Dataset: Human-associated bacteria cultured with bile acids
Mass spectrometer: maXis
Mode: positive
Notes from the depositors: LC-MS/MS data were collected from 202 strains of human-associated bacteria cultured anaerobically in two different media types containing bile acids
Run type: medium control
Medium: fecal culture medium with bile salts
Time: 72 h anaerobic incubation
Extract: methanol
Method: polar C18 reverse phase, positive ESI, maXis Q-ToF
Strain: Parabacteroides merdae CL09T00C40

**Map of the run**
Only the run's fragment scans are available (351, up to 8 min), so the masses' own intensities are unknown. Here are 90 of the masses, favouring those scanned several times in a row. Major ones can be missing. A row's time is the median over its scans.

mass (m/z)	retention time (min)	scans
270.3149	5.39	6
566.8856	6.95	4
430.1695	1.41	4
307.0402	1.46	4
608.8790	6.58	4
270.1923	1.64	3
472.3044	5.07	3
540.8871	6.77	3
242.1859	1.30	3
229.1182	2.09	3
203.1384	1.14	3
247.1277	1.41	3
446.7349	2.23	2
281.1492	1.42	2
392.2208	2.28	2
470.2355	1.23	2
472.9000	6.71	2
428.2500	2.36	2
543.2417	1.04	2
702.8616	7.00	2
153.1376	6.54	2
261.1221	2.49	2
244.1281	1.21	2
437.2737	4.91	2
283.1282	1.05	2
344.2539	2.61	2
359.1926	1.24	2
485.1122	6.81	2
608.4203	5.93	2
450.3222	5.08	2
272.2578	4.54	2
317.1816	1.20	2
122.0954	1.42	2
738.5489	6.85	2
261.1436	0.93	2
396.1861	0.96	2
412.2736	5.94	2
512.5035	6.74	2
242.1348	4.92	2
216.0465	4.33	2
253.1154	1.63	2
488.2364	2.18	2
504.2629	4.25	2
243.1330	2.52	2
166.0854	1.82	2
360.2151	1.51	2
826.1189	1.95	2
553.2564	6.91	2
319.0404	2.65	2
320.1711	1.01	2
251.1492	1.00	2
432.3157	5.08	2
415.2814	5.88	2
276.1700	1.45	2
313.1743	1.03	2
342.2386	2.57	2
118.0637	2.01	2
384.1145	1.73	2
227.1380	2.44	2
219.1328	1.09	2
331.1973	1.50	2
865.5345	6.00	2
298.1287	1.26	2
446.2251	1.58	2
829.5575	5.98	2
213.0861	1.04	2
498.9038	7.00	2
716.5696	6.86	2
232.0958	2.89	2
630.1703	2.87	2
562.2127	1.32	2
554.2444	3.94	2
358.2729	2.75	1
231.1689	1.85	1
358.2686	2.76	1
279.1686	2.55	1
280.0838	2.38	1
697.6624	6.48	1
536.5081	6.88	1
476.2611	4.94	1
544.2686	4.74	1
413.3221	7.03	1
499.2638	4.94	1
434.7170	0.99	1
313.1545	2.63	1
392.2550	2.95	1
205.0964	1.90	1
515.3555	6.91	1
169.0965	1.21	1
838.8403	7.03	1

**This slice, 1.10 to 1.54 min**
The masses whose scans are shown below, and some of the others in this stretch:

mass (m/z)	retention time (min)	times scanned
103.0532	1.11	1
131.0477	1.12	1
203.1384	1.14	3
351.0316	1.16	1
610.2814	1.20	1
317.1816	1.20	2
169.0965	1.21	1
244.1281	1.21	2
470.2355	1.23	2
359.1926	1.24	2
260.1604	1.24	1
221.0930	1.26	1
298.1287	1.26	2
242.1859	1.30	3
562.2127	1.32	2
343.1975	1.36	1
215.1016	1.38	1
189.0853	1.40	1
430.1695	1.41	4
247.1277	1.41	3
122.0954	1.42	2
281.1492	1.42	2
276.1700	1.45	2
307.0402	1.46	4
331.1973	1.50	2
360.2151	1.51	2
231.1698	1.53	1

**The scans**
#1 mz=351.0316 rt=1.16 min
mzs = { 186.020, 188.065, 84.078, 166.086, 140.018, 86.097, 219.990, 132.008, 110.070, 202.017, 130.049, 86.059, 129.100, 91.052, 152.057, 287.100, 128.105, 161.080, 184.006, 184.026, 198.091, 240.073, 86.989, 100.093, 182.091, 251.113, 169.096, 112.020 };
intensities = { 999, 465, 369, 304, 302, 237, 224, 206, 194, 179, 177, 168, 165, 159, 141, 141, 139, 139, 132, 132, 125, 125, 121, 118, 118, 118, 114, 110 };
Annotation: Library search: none. No formula scored well. By mass alone: 130.049 C5H8NO3+, 110.070 C5H8N3+, 86.059 C4H8NO+. Commonly read as 110.070 (histidine immonium), though other structures fit.

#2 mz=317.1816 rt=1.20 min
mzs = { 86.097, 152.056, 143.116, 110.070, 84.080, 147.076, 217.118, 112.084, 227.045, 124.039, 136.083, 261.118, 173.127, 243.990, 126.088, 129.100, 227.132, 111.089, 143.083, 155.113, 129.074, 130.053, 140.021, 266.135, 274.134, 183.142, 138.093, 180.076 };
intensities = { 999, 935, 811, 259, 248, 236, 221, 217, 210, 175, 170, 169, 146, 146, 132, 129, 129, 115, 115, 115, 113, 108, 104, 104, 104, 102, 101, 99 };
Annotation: C13H25N4O5+; most likely C13H24N4O5 as [M+H]+. No structure assigned. This scan alone may not settle the call. Confidence 0.86.
Fragment ions: 84.080: C5H10N+; 86.097: C5H12N+; 110.070: C5H8N3+; 124.039: C6H6NO2+ loss of C7H19N3O3; 140.021: C5H4N2O3+•; 143.116: C7H15N2O+ loss of C6H10N2O4; 147.076: C5H11N2O3+ loss of C8H14N2O2; 173.127: C8H17N2O2+ loss of C5H8N2O3; 217.118: C12H15N3O+•; 261.118: C9H17N4O5+ loss of C4H8; 266.135: C12H18N4O3+•
Possible structures for C13H24N4O5 [M+H]+ (probability): Gly-Leu-Gln, CC(C)CC(NC(=O)CN)C(=O)NC(CCC(N)=O)C(=O)O (0.14); Gly-Ile-Gln, CCC(C)C(NC(=O)CN)C(=O)NC(CCC(N)=O)C(=O)O (0.10); not listed (0.76)

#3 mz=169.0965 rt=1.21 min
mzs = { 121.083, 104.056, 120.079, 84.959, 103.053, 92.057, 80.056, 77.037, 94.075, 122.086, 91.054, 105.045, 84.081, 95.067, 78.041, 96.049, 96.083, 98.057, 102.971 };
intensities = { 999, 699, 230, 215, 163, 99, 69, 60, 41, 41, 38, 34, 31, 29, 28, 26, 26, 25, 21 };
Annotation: Ion formula probably C8H13N2O2+. Much of the strong signal is not assigned to this ion.

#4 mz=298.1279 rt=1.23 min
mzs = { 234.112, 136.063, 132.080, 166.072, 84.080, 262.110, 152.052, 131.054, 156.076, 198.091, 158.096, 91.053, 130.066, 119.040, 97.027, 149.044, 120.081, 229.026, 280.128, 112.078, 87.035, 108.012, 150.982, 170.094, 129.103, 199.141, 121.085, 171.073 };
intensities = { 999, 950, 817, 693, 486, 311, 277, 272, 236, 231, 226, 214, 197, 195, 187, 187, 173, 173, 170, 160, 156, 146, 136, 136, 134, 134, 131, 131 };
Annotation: Composition C14H20NO6+; not identified further. This scan alone may not settle the call.

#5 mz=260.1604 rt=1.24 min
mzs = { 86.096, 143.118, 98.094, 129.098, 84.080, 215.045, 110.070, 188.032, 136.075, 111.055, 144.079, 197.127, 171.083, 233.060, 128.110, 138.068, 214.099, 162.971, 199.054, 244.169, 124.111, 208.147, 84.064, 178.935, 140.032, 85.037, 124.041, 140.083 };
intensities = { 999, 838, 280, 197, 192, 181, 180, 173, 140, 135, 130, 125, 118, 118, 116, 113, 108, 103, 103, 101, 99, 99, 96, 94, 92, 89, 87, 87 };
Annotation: Ion formula probably C11H22N3O4+.

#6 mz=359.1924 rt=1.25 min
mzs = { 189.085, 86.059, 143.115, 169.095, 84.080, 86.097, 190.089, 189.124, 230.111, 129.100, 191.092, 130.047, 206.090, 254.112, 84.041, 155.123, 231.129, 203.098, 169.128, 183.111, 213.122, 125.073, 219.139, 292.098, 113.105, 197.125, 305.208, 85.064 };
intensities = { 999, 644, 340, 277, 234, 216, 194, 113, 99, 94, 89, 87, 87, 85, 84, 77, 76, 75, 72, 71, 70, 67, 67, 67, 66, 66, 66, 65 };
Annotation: Ion formula probably C15H27N4O6+. This scan alone may not settle the call. Confidence 0.78.
Fragment ions: 84.080: C5H10N+; 85.064: C5H9O+; 86.059: C4H8NO+; 129.100: C6H13N2O+; 183.111: C9H15N2O2+ loss of C6H12N2O4; 189.085: C7H13N2O4+ loss of C8H14N2O2; 189.124: C11H15N3+•; 213.122: C10H17N2O3+ loss of C5H10N2O3; 254.112: C11H16N3O4+ loss of C4H11NO2
Possible structures for C15H26N4O6 [M+H]+ (probability): CCC(C)C(NC(=O)CNC(=O)CNC(=O)C(C)NC(C)=O)C(=O)O (in silico) (0.08); COC(=O)C(C)NC(=O)C(C)NC(=O)C(C)NC(=O)C(C)NC(C)=O (0.03); not listed (0.89)

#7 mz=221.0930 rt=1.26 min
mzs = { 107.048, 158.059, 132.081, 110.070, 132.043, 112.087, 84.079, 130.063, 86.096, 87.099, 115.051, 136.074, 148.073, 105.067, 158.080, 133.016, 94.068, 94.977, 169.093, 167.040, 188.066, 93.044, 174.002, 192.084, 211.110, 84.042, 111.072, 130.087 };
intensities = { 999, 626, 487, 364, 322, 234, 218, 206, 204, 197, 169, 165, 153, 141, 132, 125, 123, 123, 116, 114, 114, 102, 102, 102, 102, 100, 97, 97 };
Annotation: Composition C11H13N2O3+; not identified further. This scan alone may not settle the call.

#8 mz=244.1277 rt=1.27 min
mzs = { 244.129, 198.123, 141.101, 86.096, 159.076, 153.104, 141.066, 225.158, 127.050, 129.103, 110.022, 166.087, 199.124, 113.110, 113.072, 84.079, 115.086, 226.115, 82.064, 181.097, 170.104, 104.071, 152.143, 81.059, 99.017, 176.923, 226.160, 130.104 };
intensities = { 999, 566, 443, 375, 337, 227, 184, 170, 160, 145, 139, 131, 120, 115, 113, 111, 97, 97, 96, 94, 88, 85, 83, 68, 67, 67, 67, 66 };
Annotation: Ion formula probably C10H18N3O4+. This scan alone may not settle the call. Confidence 0.75.
Fragment ions: 82.064: C5H8N+ loss of C5H10N2O4; 84.079: C5H10N+ loss of C5H8N2O4; 86.096: C5H12N+ loss of C5H6N2O4; 110.022: C5H4NO2+ loss of C5H14N2O2; 115.086: C5H11N2O+ loss of C5H7NO3; 127.050: C5H7N2O2+ loss of C5H11NO2; 141.066: C6H9N2O2+ loss of C4H9NO2; 141.101: C7H13N2O+ loss of C3H5NO3; 181.097: C9H13N2O2+ loss of CH5NO2; 198.123: C9H16N3O2+ loss of CH2O2; 244.129: precursor

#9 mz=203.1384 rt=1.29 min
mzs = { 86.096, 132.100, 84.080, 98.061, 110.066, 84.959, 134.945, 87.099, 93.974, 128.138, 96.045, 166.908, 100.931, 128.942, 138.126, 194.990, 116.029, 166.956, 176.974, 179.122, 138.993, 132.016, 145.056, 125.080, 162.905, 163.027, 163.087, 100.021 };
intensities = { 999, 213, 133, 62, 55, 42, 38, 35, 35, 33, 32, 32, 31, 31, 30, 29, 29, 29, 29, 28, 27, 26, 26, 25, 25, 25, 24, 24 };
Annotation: C9H19N2O3+; most likely C9H18N2O3 as [M+H]+. No structure assigned. Confidence 0.81. Likely class: Carboxylic acids and derivatives. This scan alone may not settle the call.
Fragment ions: 84.080: C5H10N+ loss of C4H9NO3; 86.096: C5H12N+ loss of C4H7NO3; 132.100: C6H14NO2+ loss of C3H5NO
Possible structures for C9H18N2O3 [M+H]+ (probability): Ala-Ile, CCC(C)C(NC(=O)C(C)N)C(=O)O (0.07); Ala-Leu, CC(C)CC(NC(=O)C(C)N)C(=O)O (0.05); Leu-ala, CC(C)CC(N)C(=O)NC(C)C(=O)O (0.04); not listed (0.84)

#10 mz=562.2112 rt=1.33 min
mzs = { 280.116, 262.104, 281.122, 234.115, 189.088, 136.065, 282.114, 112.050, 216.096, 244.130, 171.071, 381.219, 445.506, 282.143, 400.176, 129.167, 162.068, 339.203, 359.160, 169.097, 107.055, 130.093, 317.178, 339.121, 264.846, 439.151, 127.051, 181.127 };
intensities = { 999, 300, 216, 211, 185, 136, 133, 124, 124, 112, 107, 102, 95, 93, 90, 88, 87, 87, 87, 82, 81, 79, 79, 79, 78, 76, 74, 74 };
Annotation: Ion formula probably C24H36NO14+. This scan alone may not settle the call. Confidence 0.71.
Fragment ions: 262.104: C14H16NO4+; 280.116: C14H18NO5+; 400.176: C15H30NO11+ loss of C9H6O3

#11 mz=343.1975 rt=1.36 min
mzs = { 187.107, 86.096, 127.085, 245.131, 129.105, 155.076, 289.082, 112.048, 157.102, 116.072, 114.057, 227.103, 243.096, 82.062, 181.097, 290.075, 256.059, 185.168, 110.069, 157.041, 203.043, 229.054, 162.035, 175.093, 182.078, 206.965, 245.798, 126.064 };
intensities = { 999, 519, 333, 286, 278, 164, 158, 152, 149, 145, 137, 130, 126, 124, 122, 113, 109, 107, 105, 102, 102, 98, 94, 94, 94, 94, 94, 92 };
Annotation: Ion formula probably C15H27N4O5+. Confidence 0.55.
Fragment ions: 86.096: C5H12N+; 126.064: C5H8N3O+; 127.085: C6H11N2O+; 181.097: C9H13N2O2+ loss of C6H14N2O3; 187.107: C8H15N2O3+ loss of C7H12N2O2; 227.103: C13H13N3O+•; 243.096: C10H15N2O5+ loss of C5H12N2
Possible structures for C15H26N4O5 [M+H]+ (probability): CC(C)CC(NC(N)=O)C(=O)OCC(=O)NC(=O)NC1CCCC1 (0.06); CCC(C)C(NC(N)=O)C(=O)NC(C)C(=O)N1CCCC1C(=O)O (in silico) (0.04); not listed (0.90)

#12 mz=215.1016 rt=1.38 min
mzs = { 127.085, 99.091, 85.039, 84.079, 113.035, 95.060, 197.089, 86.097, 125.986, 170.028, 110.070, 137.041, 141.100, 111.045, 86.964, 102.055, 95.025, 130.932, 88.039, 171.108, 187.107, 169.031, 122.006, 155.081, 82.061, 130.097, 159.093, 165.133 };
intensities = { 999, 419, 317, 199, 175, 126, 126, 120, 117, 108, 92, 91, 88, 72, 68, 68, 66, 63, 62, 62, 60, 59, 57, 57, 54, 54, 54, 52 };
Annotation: Composition C9H15N2O4+; not identified further. This scan alone may not settle the call. Confidence 0.91.
Fragment ions: 84.079: C5H10N+ loss of C4H5NO4; 85.039: C3H5N2O+ loss of C6H10O3; 88.039: C3H6NO2+ loss of C6H9NO2; 95.060: C5H7N2+ loss of C4H8O4; 99.091: C5H11N2+ loss of C4H4O4; 102.055: C4H8NO2+ loss of C5H7NO2; 113.035: C4H5N2O2+ loss of C5H10O2; 127.085: C6H11N2O+ loss of C3H4O3; 155.081: C7H11N2O2+ loss of C2H4O2; 187.107: C8H15N2O3+ loss of CO

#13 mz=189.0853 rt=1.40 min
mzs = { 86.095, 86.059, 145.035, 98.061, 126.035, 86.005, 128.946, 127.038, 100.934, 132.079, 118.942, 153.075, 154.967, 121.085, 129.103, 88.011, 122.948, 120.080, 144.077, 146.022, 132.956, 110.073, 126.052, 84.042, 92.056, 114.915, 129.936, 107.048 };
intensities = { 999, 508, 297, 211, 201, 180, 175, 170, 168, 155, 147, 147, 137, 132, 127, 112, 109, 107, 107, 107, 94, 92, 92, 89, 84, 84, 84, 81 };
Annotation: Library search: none. No formula scored well. By mass alone: 121.085 C5H13O3+, 120.080 C8H10N+, 86.095 C5H12N+, 86.059 C4H8NO+. Commonly read as 86.095 (leucine or isoleucine immonium), though other structures fit.

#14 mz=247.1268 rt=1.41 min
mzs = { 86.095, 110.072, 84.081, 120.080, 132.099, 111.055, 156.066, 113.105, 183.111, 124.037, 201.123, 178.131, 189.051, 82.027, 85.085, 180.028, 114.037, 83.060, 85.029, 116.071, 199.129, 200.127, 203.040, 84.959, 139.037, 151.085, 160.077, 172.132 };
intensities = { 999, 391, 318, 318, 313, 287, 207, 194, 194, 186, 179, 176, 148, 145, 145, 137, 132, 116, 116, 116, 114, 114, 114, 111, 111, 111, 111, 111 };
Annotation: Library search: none. No formula scored well. By mass alone: 172.132 C9H18NO2+, 120.080 C8H10N+, 111.055 C5H7N2O+, 86.095 C5H12N+, 84.081 C5H10N+, 83.060 C4H7N2+. Commonly read as 120.080 (phenylalanine immonium), 86.095 (leucine or isoleucine immonium), 84.081 (lysine or pipecolate immonium), though other structures fit.

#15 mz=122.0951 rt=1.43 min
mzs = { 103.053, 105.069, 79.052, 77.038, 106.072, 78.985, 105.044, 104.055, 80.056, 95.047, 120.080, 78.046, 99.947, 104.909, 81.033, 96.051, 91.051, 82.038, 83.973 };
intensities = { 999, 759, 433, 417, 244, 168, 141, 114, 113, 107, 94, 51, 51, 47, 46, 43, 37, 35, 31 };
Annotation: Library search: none. No formula scored well. Losses from the precursor: NH3 to 105.069. By mass alone: 120.080 C8H10N+, 105.069 C8H9+, 77.038 C6H5+.

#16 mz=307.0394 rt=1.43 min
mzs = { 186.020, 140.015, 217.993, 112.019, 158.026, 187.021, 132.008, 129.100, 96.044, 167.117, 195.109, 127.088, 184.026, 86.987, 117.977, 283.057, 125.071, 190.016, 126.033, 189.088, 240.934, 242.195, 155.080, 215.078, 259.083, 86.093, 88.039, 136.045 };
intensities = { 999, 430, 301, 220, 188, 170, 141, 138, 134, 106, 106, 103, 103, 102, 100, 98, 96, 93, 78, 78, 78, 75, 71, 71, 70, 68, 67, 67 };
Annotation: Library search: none. No formula scored well. By mass alone: 96.044 C5H6NO+, 88.039 C3H6NO2+.

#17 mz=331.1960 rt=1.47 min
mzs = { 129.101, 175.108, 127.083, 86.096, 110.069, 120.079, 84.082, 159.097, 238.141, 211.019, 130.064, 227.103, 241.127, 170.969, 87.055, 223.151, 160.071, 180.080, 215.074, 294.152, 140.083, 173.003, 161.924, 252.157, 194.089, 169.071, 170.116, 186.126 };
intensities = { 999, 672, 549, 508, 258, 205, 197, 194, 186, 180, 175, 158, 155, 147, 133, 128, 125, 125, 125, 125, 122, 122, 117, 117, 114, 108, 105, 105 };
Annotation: Ion formula probably C14H27N4O5+. This scan alone may not settle the call.

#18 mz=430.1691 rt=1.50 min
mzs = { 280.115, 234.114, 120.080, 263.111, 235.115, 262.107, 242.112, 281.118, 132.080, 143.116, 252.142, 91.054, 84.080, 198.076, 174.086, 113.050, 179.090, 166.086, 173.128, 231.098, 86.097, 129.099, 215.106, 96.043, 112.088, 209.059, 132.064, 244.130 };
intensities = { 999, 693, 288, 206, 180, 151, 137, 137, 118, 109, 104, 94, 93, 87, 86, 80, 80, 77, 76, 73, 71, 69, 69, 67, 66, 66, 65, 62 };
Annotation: C19H28NO10+; most likely C19H27NO10 as [M+H]+. No structure assigned. This scan alone may not settle the call. Confidence 0.88.
Fragment ions: 84.080: C5H10N+; 91.054: C7H7+; 120.080: C8H10N+; 132.080: C9H10N+; 166.086: C9H12NO2+; 179.090: C7H15O5+; 209.059: C14H9O2+; 215.106: C14H15O2+; 242.112: C12H18O5+•; 252.142: C10H22NO6+ loss of C9H6O4; 262.107: C14H16NO4+ loss of C5H12O6; 263.111: C11H19O7+ loss of C8H9NO3; 280.115: C14H18NO5+ loss of C5H10O5

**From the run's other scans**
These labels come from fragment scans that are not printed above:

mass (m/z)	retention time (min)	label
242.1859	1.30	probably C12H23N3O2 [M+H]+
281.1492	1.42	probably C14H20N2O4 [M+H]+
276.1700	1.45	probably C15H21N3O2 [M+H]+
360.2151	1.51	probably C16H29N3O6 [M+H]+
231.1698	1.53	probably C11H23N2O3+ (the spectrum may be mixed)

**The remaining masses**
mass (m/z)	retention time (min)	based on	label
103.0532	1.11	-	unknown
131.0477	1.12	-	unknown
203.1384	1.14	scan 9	probably C9H18N2O3 [M+H]+
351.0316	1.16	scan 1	unknown
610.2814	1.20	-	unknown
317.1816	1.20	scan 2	probably C13H24N4O5 [M+H]+
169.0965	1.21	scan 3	tentatively C8H13N2O2+ (the spectrum may be mixed)
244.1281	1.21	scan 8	tentatively C10H18N3O4+
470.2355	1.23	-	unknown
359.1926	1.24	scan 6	tentatively C15H27N4O6+
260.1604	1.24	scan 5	tentatively C11H22N3O4+
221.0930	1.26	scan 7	probably C11H13N2O3+
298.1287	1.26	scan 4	probably C14H20NO6+
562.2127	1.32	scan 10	tentatively C24H36NO14+
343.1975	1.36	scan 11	tentatively C15H27N4O5+
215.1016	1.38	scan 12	probably C9H15N2O4+
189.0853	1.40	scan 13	unknown
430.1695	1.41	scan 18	probably C19H27NO10 [M+H]+
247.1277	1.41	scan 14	unknown
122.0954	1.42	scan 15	unknown
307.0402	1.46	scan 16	unknown
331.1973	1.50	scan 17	tentatively C14H27N4O5+